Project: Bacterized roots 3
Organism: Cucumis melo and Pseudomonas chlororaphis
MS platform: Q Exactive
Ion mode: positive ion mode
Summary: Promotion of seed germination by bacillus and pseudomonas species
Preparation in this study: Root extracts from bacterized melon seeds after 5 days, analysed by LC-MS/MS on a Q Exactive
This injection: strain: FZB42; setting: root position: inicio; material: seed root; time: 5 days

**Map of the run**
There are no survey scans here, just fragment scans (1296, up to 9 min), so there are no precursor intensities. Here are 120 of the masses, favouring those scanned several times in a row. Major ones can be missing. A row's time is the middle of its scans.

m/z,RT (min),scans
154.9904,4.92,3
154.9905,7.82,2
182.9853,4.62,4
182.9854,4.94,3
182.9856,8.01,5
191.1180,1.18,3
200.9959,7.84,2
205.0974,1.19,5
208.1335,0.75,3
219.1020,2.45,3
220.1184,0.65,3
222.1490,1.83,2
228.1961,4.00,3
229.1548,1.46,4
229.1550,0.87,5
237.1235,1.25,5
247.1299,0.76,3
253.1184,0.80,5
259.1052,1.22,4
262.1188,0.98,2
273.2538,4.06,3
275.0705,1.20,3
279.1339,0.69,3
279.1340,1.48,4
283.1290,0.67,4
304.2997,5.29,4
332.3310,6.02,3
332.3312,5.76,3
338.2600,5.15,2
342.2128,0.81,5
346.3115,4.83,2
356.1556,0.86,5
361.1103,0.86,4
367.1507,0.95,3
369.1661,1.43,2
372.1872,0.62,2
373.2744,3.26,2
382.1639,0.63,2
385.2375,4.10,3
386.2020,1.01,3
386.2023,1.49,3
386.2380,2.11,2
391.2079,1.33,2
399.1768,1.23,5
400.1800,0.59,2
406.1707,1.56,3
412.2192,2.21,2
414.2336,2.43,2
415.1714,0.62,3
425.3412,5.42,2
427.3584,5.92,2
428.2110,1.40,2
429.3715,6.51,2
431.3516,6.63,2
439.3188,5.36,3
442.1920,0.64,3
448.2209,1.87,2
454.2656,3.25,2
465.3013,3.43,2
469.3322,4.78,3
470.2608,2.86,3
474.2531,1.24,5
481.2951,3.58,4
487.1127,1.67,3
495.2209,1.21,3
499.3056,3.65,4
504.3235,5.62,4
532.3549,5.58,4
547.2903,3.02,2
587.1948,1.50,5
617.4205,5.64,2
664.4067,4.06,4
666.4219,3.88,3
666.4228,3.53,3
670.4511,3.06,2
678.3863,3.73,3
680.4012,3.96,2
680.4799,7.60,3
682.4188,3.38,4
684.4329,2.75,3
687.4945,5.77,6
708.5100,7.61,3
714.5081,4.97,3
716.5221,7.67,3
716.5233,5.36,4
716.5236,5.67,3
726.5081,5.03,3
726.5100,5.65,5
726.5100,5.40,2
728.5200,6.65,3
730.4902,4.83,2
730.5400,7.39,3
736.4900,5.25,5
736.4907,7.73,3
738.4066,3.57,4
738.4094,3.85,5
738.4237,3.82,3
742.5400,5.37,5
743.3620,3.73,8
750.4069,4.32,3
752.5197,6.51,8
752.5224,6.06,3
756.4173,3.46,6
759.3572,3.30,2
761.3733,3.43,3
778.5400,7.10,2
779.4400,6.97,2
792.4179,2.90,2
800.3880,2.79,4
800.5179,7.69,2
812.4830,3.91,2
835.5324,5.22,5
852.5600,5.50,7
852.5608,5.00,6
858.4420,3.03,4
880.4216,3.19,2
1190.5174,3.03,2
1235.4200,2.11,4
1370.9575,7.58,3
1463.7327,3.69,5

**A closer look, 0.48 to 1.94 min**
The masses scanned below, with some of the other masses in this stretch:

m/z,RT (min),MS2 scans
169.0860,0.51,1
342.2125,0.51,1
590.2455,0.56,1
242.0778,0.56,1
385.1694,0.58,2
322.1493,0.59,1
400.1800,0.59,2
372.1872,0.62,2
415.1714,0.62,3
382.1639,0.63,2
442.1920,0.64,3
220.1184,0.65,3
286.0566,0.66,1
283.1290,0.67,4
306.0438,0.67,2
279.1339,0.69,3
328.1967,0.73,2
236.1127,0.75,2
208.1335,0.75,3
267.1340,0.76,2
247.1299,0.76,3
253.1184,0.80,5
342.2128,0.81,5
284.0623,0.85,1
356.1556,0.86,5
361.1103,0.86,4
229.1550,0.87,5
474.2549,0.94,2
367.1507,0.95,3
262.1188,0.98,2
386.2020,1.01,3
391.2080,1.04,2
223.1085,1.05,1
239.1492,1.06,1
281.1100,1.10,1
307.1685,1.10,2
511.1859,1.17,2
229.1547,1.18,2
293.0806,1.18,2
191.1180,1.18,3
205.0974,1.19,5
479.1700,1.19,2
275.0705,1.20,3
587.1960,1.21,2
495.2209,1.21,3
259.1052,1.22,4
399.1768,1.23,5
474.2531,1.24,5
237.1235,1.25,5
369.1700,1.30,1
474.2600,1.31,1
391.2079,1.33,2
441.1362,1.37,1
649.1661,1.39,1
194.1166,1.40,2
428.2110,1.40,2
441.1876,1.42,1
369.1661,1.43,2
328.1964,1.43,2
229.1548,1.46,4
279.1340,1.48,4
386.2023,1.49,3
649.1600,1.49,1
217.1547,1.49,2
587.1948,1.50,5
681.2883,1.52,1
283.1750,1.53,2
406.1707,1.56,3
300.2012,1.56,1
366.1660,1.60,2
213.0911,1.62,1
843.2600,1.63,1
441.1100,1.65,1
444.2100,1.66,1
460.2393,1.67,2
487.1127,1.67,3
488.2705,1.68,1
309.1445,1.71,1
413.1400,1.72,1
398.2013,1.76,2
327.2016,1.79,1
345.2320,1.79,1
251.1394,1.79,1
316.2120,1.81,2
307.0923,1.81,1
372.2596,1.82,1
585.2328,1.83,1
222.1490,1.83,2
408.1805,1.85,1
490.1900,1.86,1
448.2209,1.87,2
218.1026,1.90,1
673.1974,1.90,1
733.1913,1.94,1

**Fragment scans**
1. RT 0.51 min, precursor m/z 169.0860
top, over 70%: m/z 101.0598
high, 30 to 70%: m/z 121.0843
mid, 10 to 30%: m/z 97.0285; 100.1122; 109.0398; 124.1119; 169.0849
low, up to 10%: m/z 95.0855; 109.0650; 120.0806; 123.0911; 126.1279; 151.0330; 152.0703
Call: Ion C9H13O3+, likely [M+H]+ of C9H12O3; structure open.
Peak formulas, by exact mass: 95.0855 = C7H11+ (C2H2O3 lost); 97.0285 = C5H5O2+ (C4H8O lost); 101.0598 = C5H9O2+ (C4H4O lost); 109.0650 = C7H9O+ (C2H4O2 lost); 169.0849 = C9H13O3+ (precursor)

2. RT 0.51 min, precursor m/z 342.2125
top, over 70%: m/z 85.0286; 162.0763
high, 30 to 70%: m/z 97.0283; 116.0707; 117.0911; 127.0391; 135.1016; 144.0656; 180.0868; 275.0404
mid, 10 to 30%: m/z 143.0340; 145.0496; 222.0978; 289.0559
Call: By mass alone: 135.1016 C6H15O3+, 127.0391 C6H7O3+, 117.0911 C6H13O2+, 116.0707 C5H10NO2+, 97.0283 C5H5O2+, 85.0286 C4H5O2+. Formula candidates: C14H32NO8+ 0.44.

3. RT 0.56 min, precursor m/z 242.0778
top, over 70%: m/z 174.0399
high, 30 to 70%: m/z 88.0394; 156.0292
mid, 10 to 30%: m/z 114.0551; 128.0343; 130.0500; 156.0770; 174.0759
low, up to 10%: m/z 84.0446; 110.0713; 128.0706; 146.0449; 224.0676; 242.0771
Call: Ion C9H12N3O5+, likely [M+H]+ of C9H11N3O5; structure open. Likely class: Carboxylic acids and derivatives.
Peak formulas, by exact mass: 84.0446 = C4H6NO+; 88.0394 = C3H6NO2+; 110.0713 = C5H8N3+; 114.0551 = C5H8NO2+; 128.0343 = C5H6NO3+; 128.0706 = C6H10NO2+; 130.0500 = C5H8NO3+; 146.0449 = C5H8NO4+ (C4H4N2O lost); 156.0292 = C6H6NO4+ (C3H6N2O lost); 156.0770 = C6H10N3O2+ (C3H2O3 lost); 174.0399 = C6H8NO5+ (C3H4N2 lost); 174.0759 = C7H12NO4+ (C2N2O lost); 224.0676 = C9H10N3O4+ (H2O lost); 242.0771 = C9H12N3O5+ (precursor)

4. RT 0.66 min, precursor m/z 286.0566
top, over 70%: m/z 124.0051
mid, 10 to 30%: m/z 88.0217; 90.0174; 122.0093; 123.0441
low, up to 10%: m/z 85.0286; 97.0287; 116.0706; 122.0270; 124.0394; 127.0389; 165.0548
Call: By mass alone: 124.0394 C6H6NO2+, 123.0441 C7H7O2+, 85.0286 C4H5O2+.

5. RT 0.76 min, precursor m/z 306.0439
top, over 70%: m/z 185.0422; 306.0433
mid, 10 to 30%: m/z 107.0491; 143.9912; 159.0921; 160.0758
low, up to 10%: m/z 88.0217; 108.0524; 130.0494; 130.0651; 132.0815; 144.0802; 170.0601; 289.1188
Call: Likely CN(C)C(=S)SC1OC(CO)C(O)C(O)C1O (C9H17NO5S2, [M+Na]+).
Peak formulas, by exact mass: 88.0217 = C3H6NS+; 107.0491 = C7H7O+; 143.9912 = C3H7NNaS2+; 306.0433 = C9H17NNaO5S2+ (precursor)
Possible structures for C9H17NO5S2 [M+Na]+ (probability): CN(C)C(=S)SC1OC(CO)C(O)C(O)C1O 0.72; something else 0.28

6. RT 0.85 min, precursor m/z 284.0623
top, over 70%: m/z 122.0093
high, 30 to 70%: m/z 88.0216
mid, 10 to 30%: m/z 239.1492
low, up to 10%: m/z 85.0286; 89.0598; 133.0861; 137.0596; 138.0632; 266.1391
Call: Likely CN(C)C(=S)SC1OC(CO)C(O)C(O)C1O (C9H17NO5S2, [M+H]+). Likely class: Organooxygen compounds.
Peak formulas, by exact mass: 85.0286 = C4H5O2+; 88.0216 = C3H6NS+; 89.0598 = C4H9O2+; 122.0093 = C3H8NS2+; 133.0861 = C6H13O3+; 137.0596 = C8H9O2+
Possible structures for C9H17NO5S2 [M+H]+ (probability): CN(C)C(=S)SC1OC(CO)C(O)C(O)C1O 0.70; something else 0.30

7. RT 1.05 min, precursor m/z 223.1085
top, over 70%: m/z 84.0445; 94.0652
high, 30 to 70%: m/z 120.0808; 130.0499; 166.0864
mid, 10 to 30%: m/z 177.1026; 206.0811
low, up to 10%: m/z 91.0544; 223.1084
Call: Tentatively H-glu(anilide)-oh, NC(CCC(=O)Nc1ccccc1)C(=O)O (C11H14N2O3, [M+H]+). Likely class: Carboxylic acids and derivatives.
Peak formulas, by exact mass: 84.0445 = C4H6NO+; 94.0652 = C6H8N+; 120.0808 = C8H10N+; 130.0499 = C5H8NO3+ (C6H7N lost); 166.0864 = C9H12NO2+ (C2H3NO lost); 177.1026 = C10H13N2O+ (CH2O2 lost); 206.0811 = C11H12NO3+ (NH3 lost); 223.1084 = C11H15N2O3+ (precursor)
Possible structures for C11H14N2O3 [M+H]+ (probability): H-glu(anilide)-oh, NC(CCC(=O)Nc1ccccc1)C(=O)O 0.68; something else 0.32

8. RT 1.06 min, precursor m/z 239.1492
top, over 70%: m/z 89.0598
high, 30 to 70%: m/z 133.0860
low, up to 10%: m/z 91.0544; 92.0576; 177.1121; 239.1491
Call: Composition C10H23O6+; not identified further. Likely class: Organooxygen compounds.
Peak formulas, by exact mass: 89.0598 = C4H9O2+; 91.0544 = C7H7+; 133.0860 = C6H13O3+; 177.1121 = C8H17O4+ (C2H6O2 lost); 239.1491 = C10H23O6+ (precursor)

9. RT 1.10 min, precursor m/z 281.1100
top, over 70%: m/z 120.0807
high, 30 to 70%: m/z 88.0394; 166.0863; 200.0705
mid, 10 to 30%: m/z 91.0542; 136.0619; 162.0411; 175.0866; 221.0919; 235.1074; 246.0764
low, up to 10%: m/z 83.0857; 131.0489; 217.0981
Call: By mass alone: 162.0411 C6H4N5O+, 136.0619 C5H6N5+, 120.0807 C8H10N+, 91.0542 C7H7+, 88.0394 C3H6NO2+, 83.0857 C6H11+. Possible markers: 120.0807 (phenylalanine immonium), 91.0542 (benzyl or tropylium).

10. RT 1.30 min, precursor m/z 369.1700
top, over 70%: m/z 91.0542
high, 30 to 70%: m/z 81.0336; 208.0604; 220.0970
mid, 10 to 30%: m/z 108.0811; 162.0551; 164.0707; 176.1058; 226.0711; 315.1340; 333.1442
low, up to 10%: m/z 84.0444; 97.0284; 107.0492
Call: By mass alone: 108.0811 C7H10N+, 107.0492 C7H7O+, 97.0284 C5H5O2+, 91.0542 C7H7+, 84.0444 C4H6NO+, 81.0336 C5H5O+. Possible markers: 91.0542 (benzyl or tropylium).

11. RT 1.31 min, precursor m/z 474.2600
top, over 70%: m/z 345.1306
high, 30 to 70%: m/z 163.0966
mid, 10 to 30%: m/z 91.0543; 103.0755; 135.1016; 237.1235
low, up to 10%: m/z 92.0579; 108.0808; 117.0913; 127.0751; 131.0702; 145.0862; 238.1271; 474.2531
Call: By mass alone: 135.1016 C6H15O3+, 131.0702 C6H11O3+, 108.0808 C7H10N+, 103.0755 C5H11O2+, 91.0543 C7H7+. Possible markers: 91.0543 (benzyl or tropylium). Formula candidates: C25H36N3O6+ 0.40.

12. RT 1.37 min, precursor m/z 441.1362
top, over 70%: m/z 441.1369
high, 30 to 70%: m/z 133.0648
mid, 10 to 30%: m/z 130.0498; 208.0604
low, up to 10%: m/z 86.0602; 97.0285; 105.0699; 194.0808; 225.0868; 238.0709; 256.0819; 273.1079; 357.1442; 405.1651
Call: Best ion formula, uncertain: C18H26NaO11+. Another ion of the same compound would help confirm this.
Peak formulas, by exact mass: 97.0285 = C5H5O2+; 133.0648 = C9H9O+; 441.1369 = C18H26NaO11+ (precursor)

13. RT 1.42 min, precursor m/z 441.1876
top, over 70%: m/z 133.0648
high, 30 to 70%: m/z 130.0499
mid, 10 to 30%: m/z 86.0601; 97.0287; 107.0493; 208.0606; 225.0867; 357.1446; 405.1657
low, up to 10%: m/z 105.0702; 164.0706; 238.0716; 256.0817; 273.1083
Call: Precursor loses 2 H2O to 405.1657. Formula candidates: C20H29N2O9+ 0.60. Top candidate: [M+H]+ of C20H28N2O9. If C20H29N2O9+: fragment formulas: 405.1657 C20H25N2O7+, 357.1446 C19H21N2O5+, 273.1083 C11H17N2O6+, 256.0817 C11H14NO6+, 238.0716 C11H12NO5+, 225.0867 C10H13N2O4+, 208.0606 C10H10NO4+, 164.0706 C9H10NO2+, 133.0648 C9H9O+, 130.0499 C5H8NO3+, 107.0493 C7H7O+, 105.0702 C8H9+, 97.0287 C5H5O2+, 86.0601 C4H8NO+.

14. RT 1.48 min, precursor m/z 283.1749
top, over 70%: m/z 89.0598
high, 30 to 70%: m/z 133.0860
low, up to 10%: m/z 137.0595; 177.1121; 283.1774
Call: Neutral formula C12H26O7 ([M+H]+); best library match Hexaethylene glycol, SMILES C(COCCOCCOCCO)OCCOCCO. No standard was run, so an isomer is possible. Belongs to Organooxygen compounds.
Peak formulas, by exact mass: 89.0598 = C4H9O2+; 133.0860 = C6H13O3+; 177.1121 = C8H17O4+; 283.1774 = C12H27O7+ (precursor)

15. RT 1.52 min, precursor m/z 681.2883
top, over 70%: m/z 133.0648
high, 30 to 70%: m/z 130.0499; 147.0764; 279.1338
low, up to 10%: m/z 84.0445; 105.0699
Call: By mass alone: 147.0764 C5H11N2O3+, 130.0499 C5H8NO3+, 105.0699 C8H9+. Formula candidates: C32H45N2O14+ 0.17.

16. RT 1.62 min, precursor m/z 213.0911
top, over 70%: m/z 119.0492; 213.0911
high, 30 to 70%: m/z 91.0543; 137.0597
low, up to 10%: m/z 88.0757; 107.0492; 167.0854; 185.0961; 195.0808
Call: Composition C14H13O2+; not identified further.
Peak formulas, by exact mass: 91.0543 = C7H7+; 107.0492 = C7H7O+; 119.0492 = C8H7O+ (C6H6O lost); 137.0597 = C8H9O2+ (C6H4 lost); 195.0808 = C14H11O+ (H2O lost); 213.0911 = C14H13O2+ (precursor)

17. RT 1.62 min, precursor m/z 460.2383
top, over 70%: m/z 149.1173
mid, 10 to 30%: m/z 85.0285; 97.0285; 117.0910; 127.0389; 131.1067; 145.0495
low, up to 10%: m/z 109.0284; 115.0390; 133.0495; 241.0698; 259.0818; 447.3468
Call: Ion C18H38NO12+, likely [M+NH4]+ of C18H34O12; structure open.
Peak formulas, by exact mass: 85.0285 = C4H5O2+; 97.0285 = C5H5O2+; 115.0390 = C5H7O3+; 117.0910 = C6H13O2+; 127.0389 = C6H7O3+; 131.1067 = C7H15O2+; 133.0495 = C5H9O4+; 145.0495 = C6H9O4+; 149.1173 = C7H17O3+

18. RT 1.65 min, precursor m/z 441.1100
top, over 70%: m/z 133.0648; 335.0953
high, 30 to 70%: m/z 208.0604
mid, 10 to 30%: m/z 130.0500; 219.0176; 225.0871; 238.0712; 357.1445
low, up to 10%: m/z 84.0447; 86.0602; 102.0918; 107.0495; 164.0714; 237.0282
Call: By mass alone: 130.0500 C5H8NO3+, 107.0495 C7H7O+, 102.0918 C5H12NO+, 86.0602 C4H8NO+, 84.0447 C4H6NO+. Formula candidates: C20H22N2NaO6S+ 0.32.

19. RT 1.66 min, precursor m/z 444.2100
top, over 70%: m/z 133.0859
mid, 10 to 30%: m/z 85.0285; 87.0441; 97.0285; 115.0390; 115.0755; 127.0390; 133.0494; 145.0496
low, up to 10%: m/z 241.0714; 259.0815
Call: Ion C17H34NO12+, likely [M+NH4]+ of C17H30O12; structure open. Likely class: Fatty Acyls.
Peak formulas, by exact mass: 85.0285 = C4H5O2+; 87.0441 = C4H7O2+; 97.0285 = C5H5O2+; 115.0390 = C5H7O3+; 115.0755 = C6H11O2+; 127.0390 = C6H7O3+; 133.0494 = C5H9O4+; 133.0859 = C6H13O3+; 145.0496 = C6H9O4+

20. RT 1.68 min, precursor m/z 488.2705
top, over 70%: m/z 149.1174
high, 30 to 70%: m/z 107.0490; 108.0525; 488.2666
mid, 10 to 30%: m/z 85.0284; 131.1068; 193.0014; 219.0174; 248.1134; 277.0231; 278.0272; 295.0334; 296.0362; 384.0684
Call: Composition C20H42NO12+; not identified further.
Peak formulas, by exact mass: 85.0284 = C4H5O2+; 107.0490 = C7H7O+; 131.1068 = C7H15O2+; 149.1174 = C7H17O3+; 248.1134 = C10H18NO6+; 488.2666 = C20H42NO12+ (precursor)

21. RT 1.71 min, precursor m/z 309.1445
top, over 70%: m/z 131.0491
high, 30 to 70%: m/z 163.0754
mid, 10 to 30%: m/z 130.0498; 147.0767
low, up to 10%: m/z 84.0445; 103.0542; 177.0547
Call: C15H20N2O5, [M+H]+, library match (level 2). SMILES COc1cc(C=CCNC(CCC(N)=O)C(=O)O)ccc1O A positional isomer or stereoisomer could give the same spectrum.
Peak formulas, by exact mass: 84.0445 = C4H6NO+; 103.0542 = C8H7+; 130.0498 = C5H8NO3+; 131.0491 = C9H7O+; 147.0767 = C5H11N2O3+; 163.0754 = C10H11O2+

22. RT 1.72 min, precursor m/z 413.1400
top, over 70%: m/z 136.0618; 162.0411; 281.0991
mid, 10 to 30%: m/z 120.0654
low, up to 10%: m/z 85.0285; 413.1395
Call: Likely N6-Threonylcarbamoyladenosine, CC(O)C(NC(=O)Nc1ncnc2c1ncn2C1OC(CO)C(O)C1O)C(=O)O (C15H20N6O8, [M+H]+). Likely class: Purine nucleosides.
Peak formulas, by exact mass: 120.0654 = C4H10NO3+; 136.0618 = C5H6N5+ protonated adenine; 162.0411 = C6H4N5O+; 281.0991 = C10H13N6O4+; 413.1395 = C15H21N6O8+ (precursor)
Possible structures for C15H20N6O8 [M+H]+ (probability): N6-Threonylcarbamoyladenosine, CC(O)C(NC(=O)Nc1ncnc2c1ncn2C1OC(CO)C(O)C1O)C(=O)O 0.76; something else 0.24

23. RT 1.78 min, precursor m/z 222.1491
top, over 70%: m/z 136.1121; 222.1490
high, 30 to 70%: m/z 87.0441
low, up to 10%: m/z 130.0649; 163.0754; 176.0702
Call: Composition C13H20NO2+; not identified further.
Peak formulas, by exact mass: 87.0441 = C4H7O2+; 136.1121 = C9H14N+ (C4H6O2 lost); 222.1490 = C13H20NO2+ (precursor)

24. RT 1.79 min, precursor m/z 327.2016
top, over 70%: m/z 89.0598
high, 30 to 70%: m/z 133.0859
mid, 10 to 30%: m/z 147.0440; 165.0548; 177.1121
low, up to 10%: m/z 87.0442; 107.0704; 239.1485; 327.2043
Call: Composition C14H31O8+; not identified further. Likely class: Organooxygen compounds.
Peak formulas, by exact mass: 89.0598 = C4H9O2+; 133.0859 = C6H13O3+; 147.0440 = C9H7O2+; 165.0548 = C9H9O3+; 177.1121 = C8H17O4+; 327.2043 = C14H31O8+ (precursor)

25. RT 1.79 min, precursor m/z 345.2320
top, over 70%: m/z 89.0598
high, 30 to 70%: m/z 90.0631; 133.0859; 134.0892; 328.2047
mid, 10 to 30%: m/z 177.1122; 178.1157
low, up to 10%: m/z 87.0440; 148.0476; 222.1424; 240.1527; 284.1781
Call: Likely heptaethylene glycol, OCCOCCOCCOCCOCCOCCOCCO (C14H30O8, [M+NH4]+). Likely class: Organooxygen compounds. What was isolated is the M+1 isotope of that ion.

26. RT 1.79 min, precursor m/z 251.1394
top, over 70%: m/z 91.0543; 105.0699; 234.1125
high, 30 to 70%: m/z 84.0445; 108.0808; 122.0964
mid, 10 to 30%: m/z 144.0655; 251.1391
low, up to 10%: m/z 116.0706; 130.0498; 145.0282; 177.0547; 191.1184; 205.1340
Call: Ion C13H19N2O3+, likely [M+H]+ of C13H18N2O3; structure open. Likely class: Carboxylic acids and derivatives.
Peak formulas, by exact mass: 84.0445 = C4H6NO+; 91.0543 = C7H7+; 105.0699 = C8H9+; 108.0808 = C7H10N+; 122.0964 = C8H12N+; 130.0498 = C5H8NO3+; 144.0655 = C6H10NO3+; 177.0547 = C10H9O3+ (C3H10N2 lost); 191.1184 = C11H15N2O+ (C2H4O2 lost); 205.1340 = C12H17N2O+ (CH2O2 lost); 234.1125 = C13H16NO3+ (NH3 lost); 251.1391 = C13H19N2O3+ (precursor)
Possible structures for C13H18N2O3 [M+H]+ (probability): 2-amino-5-oxo-5-(2-phenylethylamino)pentanoic acid, NC(CCC(=O)NCCc1ccccc1)C(=O)O (in silico) 0.23; something else 0.77

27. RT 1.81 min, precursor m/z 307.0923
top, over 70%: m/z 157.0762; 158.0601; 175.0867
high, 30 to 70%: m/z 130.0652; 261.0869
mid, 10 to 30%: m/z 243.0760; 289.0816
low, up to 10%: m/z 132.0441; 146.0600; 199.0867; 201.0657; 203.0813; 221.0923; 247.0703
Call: Ion C14H15N2O6+, likely [M+H]+ of C14H14N2O6; structure open.
Peak formulas, by exact mass: 130.0652 = C9H8N+; 132.0441 = C8H6NO+; 146.0600 = C9H8NO+; 157.0762 = C10H9N2+; 158.0601 = C10H8NO+; 175.0867 = C10H11N2O+; 199.0867 = C12H11N2O+; 201.0657 = C11H9N2O2+; 203.0813 = C11H11N2O2+; 221.0923 = C11H13N2O3+ (C3H2O3 lost); 243.0760 = C13H11N2O3+ (CH2O2 + H2O lost); 261.0869 = C13H13N2O4+ (CH2O2 lost); 289.0816 = C14H13N2O5+ (H2O lost)

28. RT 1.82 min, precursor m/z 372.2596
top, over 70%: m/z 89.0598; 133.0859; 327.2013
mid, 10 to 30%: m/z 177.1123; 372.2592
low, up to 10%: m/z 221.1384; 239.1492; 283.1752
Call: Ion C16H38NO8+, likely [M+NH4]+ of C16H34O8; structure open. Likely class: Organooxygen compounds.
Peak formulas, by exact mass: 89.0598 = C4H9O2+; 133.0859 = C6H13O3+; 177.1123 = C8H17O4+; 283.1752 = C12H27O7+ (C4H11NO lost); 327.2013 = C14H31O8+ (C2H7N lost); 372.2592 = C16H38NO8+ (precursor)
Possible structures for C16H34O8 [M+NH4]+ (probability): CCOCCOCCOCCOCCOCCOCCOCCO 0.20; something else 0.80

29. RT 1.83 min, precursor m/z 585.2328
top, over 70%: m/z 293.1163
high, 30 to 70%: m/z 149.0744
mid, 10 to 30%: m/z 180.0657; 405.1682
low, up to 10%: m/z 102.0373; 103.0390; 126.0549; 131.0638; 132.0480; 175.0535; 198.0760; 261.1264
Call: Precursor loses C6H12O6 to 405.1682. By mass alone: 126.0549 C6H8NO2+.

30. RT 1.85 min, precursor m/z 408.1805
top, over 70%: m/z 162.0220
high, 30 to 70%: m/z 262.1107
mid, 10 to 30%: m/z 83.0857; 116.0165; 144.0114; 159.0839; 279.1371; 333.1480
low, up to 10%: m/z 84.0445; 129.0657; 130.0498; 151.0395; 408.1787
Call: Ion C16H30N3O7S+, likely [M+H]+ of C16H29N3O7S; structure open. Likely class: Carboxylic acids and derivatives.
Peak formulas, by exact mass: 83.0857 = C6H11+; 84.0445 = C4H6NO+; 116.0165 = C4H6NOS+; 129.0657 = C5H9N2O2+; 144.0114 = C5H6NO2S+; 151.0395 = C8H7O3+; 159.0839 = C8H15OS+; 162.0220 = C5H8NO3S+; 262.1107 = C11H20NO4S+; 279.1371 = C11H23N2O4S+; 333.1480 = C14H25N2O5S+ (C2H5NO2 lost); 408.1787 = C16H30N3O7S+ (precursor)

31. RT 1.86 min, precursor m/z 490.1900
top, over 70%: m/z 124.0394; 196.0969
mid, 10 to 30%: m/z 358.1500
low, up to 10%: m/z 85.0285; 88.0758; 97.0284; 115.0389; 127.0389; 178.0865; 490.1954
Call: Composition C21H32NO12+; not identified further. Likely class: Pyridines and derivatives.
Peak formulas, by exact mass: 85.0285 = C4H5O2+; 88.0758 = C4H10NO+; 124.0394 = C6H6NO2+; 196.0969 = C10H14NO3+; 358.1500 = C16H24NO8+; 490.1954 = C21H32NO12+ (precursor)

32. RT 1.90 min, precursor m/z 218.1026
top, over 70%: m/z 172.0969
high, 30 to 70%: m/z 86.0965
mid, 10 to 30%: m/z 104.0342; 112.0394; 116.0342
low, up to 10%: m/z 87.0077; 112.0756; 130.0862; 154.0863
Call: Ion C9H16NO5+, likely [M+H]+ of C9H15NO5; structure open. Likely class: Carboxylic acids and derivatives.
Peak formulas, by exact mass: 86.0965 = C5H12N+; 104.0342 = C3H6NO3+; 112.0394 = C5H6NO2+; 116.0342 = C4H6NO3+; 154.0863 = C8H12NO2+ (CH2O2 + H2O lost); 172.0969 = C8H14NO3+ (CH2O2 lost)
Possible structures for C9H15NO5 [M+H]+ (probability): 2-[(2-carboxyacetyl)amino]-4-methylpentanoic acid, CC(C)CC(NC(=O)CC(=O)O)C(=O)O (in silico) 0.20; something else 0.80

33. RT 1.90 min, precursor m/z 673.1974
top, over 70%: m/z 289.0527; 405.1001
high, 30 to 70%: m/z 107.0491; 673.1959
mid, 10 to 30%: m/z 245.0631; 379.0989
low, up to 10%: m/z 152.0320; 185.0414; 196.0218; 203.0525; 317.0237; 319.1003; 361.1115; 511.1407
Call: Ion C27H38NaO18+, likely [M+Na]+ of C27H38O18; structure open.
Peak formulas, by exact mass: 107.0491 = C7H7O+; 203.0525 = C6H12NaO6+; 245.0631 = C8H14NaO7+; 289.0527 = C9H14NaO9+; 319.1003 = C11H20NaO9+; 379.0989 = C16H20NaO9+; 405.1001 = C14H22NaO12+; 511.1407 = C21H28NaO13+; 673.1959 = C27H38NaO18+ (precursor)

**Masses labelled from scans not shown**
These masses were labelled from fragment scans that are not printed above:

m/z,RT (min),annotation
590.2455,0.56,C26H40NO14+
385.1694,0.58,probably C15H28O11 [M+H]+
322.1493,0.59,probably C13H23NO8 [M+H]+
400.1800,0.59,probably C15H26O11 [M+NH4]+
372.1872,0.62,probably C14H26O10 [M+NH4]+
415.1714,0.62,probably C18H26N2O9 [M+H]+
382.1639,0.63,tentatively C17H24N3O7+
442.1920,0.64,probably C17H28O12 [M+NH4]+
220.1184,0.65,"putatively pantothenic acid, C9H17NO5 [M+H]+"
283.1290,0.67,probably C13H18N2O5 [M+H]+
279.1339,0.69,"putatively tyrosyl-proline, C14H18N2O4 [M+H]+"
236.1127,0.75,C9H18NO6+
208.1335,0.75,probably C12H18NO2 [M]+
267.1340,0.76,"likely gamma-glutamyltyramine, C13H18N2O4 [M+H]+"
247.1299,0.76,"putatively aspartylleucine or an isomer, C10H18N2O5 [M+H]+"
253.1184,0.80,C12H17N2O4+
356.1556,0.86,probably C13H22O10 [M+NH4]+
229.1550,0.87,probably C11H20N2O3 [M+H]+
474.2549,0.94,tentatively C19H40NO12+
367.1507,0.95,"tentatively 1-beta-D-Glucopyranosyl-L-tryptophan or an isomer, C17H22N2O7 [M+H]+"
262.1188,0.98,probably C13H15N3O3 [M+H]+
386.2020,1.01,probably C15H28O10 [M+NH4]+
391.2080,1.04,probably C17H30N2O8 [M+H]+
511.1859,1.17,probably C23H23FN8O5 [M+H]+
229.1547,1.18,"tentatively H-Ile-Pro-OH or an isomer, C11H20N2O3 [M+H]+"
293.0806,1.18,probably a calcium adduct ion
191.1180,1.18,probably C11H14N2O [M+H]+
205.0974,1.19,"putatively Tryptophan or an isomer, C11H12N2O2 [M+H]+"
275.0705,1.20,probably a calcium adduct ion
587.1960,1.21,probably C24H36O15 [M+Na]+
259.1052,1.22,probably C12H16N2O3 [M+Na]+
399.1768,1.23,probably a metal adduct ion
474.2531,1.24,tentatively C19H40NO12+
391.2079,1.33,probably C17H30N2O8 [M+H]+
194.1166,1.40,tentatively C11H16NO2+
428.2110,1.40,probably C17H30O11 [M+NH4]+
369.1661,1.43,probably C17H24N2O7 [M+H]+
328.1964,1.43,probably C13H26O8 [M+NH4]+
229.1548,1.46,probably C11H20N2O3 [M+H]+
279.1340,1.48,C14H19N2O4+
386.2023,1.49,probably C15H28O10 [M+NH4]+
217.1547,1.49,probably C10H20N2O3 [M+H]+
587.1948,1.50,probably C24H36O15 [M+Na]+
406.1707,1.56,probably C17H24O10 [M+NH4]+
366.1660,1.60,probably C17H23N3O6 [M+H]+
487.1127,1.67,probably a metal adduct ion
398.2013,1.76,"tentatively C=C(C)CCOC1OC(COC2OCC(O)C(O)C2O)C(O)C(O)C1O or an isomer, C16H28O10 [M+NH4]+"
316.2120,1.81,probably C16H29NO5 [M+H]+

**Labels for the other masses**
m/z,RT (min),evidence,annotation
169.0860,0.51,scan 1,probably C9H12O3 [M+H]+
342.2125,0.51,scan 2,no label
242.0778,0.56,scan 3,probably C9H11N3O5 [M+H]+
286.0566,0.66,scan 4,no label
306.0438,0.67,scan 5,"likely CN(C)C(=S)SC1OC(CO)C(O)C(O)C1O, C9H17NO5S2 [M+Na]+"
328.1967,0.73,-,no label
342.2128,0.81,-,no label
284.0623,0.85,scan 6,"likely CN(C)C(=S)SC1OC(CO)C(O)C(O)C1O, C9H17NO5S2 [M+H]+"
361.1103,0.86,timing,probably [M+Na]+ of the molecule that gives 356.1556 (C13H22O10)
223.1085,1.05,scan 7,"tentatively H-glu(anilide)-oh, C11H14N2O3 [M+H]+"
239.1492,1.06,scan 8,C10H23O6+
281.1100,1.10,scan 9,no label
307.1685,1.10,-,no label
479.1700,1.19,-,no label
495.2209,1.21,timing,probably [2M+Na]+ of the molecule that gives 259.1052 (C12H16N2O3)
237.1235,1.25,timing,probably [M+H]+ of the molecule that gives 259.1052 (C12H16N2O3)
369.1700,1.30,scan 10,no label
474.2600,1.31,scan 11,no label
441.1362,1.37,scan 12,tentatively C18H26NaO11+
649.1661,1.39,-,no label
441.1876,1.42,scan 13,no label
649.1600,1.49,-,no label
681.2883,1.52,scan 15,no label
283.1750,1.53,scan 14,"putatively Hexaethylene glycol, C12H26O7 [M+H]+, usually a lab contaminant"
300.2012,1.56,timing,"probably [M+NH4]+ of the molecule that gives 283.1750 (putatively Hexaethylene glycol), usually a lab contaminant"
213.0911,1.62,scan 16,C14H13O2+
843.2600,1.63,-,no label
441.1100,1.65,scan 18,no label
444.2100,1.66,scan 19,probably C17H30O12 [M+NH4]+
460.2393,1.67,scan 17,probably C18H34O12 [M+NH4]+
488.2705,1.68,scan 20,C20H42NO12+
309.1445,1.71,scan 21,"putatively COc1cc(C=CCNC(CCC(N)=O)C(=O)O)ccc1O, C15H20N2O5 [M+H]+"
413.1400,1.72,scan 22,"likely N6-Threonylcarbamoyladenosine, C15H20N6O8 [M+H]+"
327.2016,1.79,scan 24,C14H31O8+
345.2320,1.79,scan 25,perhaps an isotope peak of C14H34NO8+
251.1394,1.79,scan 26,probably C13H18N2O3 [M+H]+
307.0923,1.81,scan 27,probably C14H14N2O6 [M+H]+
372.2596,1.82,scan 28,probably C16H34O8 [M+NH4]+
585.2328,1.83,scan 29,no label
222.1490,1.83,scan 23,C13H20NO2+
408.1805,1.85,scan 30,probably C16H29N3O7S [M+H]+
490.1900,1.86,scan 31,C21H32NO12+
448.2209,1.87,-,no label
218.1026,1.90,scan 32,probably C9H15NO5 [M+H]+
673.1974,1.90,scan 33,probably C27H38O18 [M+Na]+
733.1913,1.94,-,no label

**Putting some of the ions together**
- At 0.86 min, 2 masses probably come from one molecule, C13H22O10: 356.1556 [M+NH4]+ and 361.1103 [M+Na]+.
- At 1.22 min, 3 masses probably come from one molecule, C12H16N2O3: 259.1052 [M+Na]+, 237.1235 [M+H]+ and 495.2209 [2M+Na]+.
- At 1.53 min, 2 masses probably come from one molecule, putatively Hexaethylene glycol (C12H26O7), usually a lab contaminant: 283.1750 [M+H]+ and 300.2012 [M+NH4]+.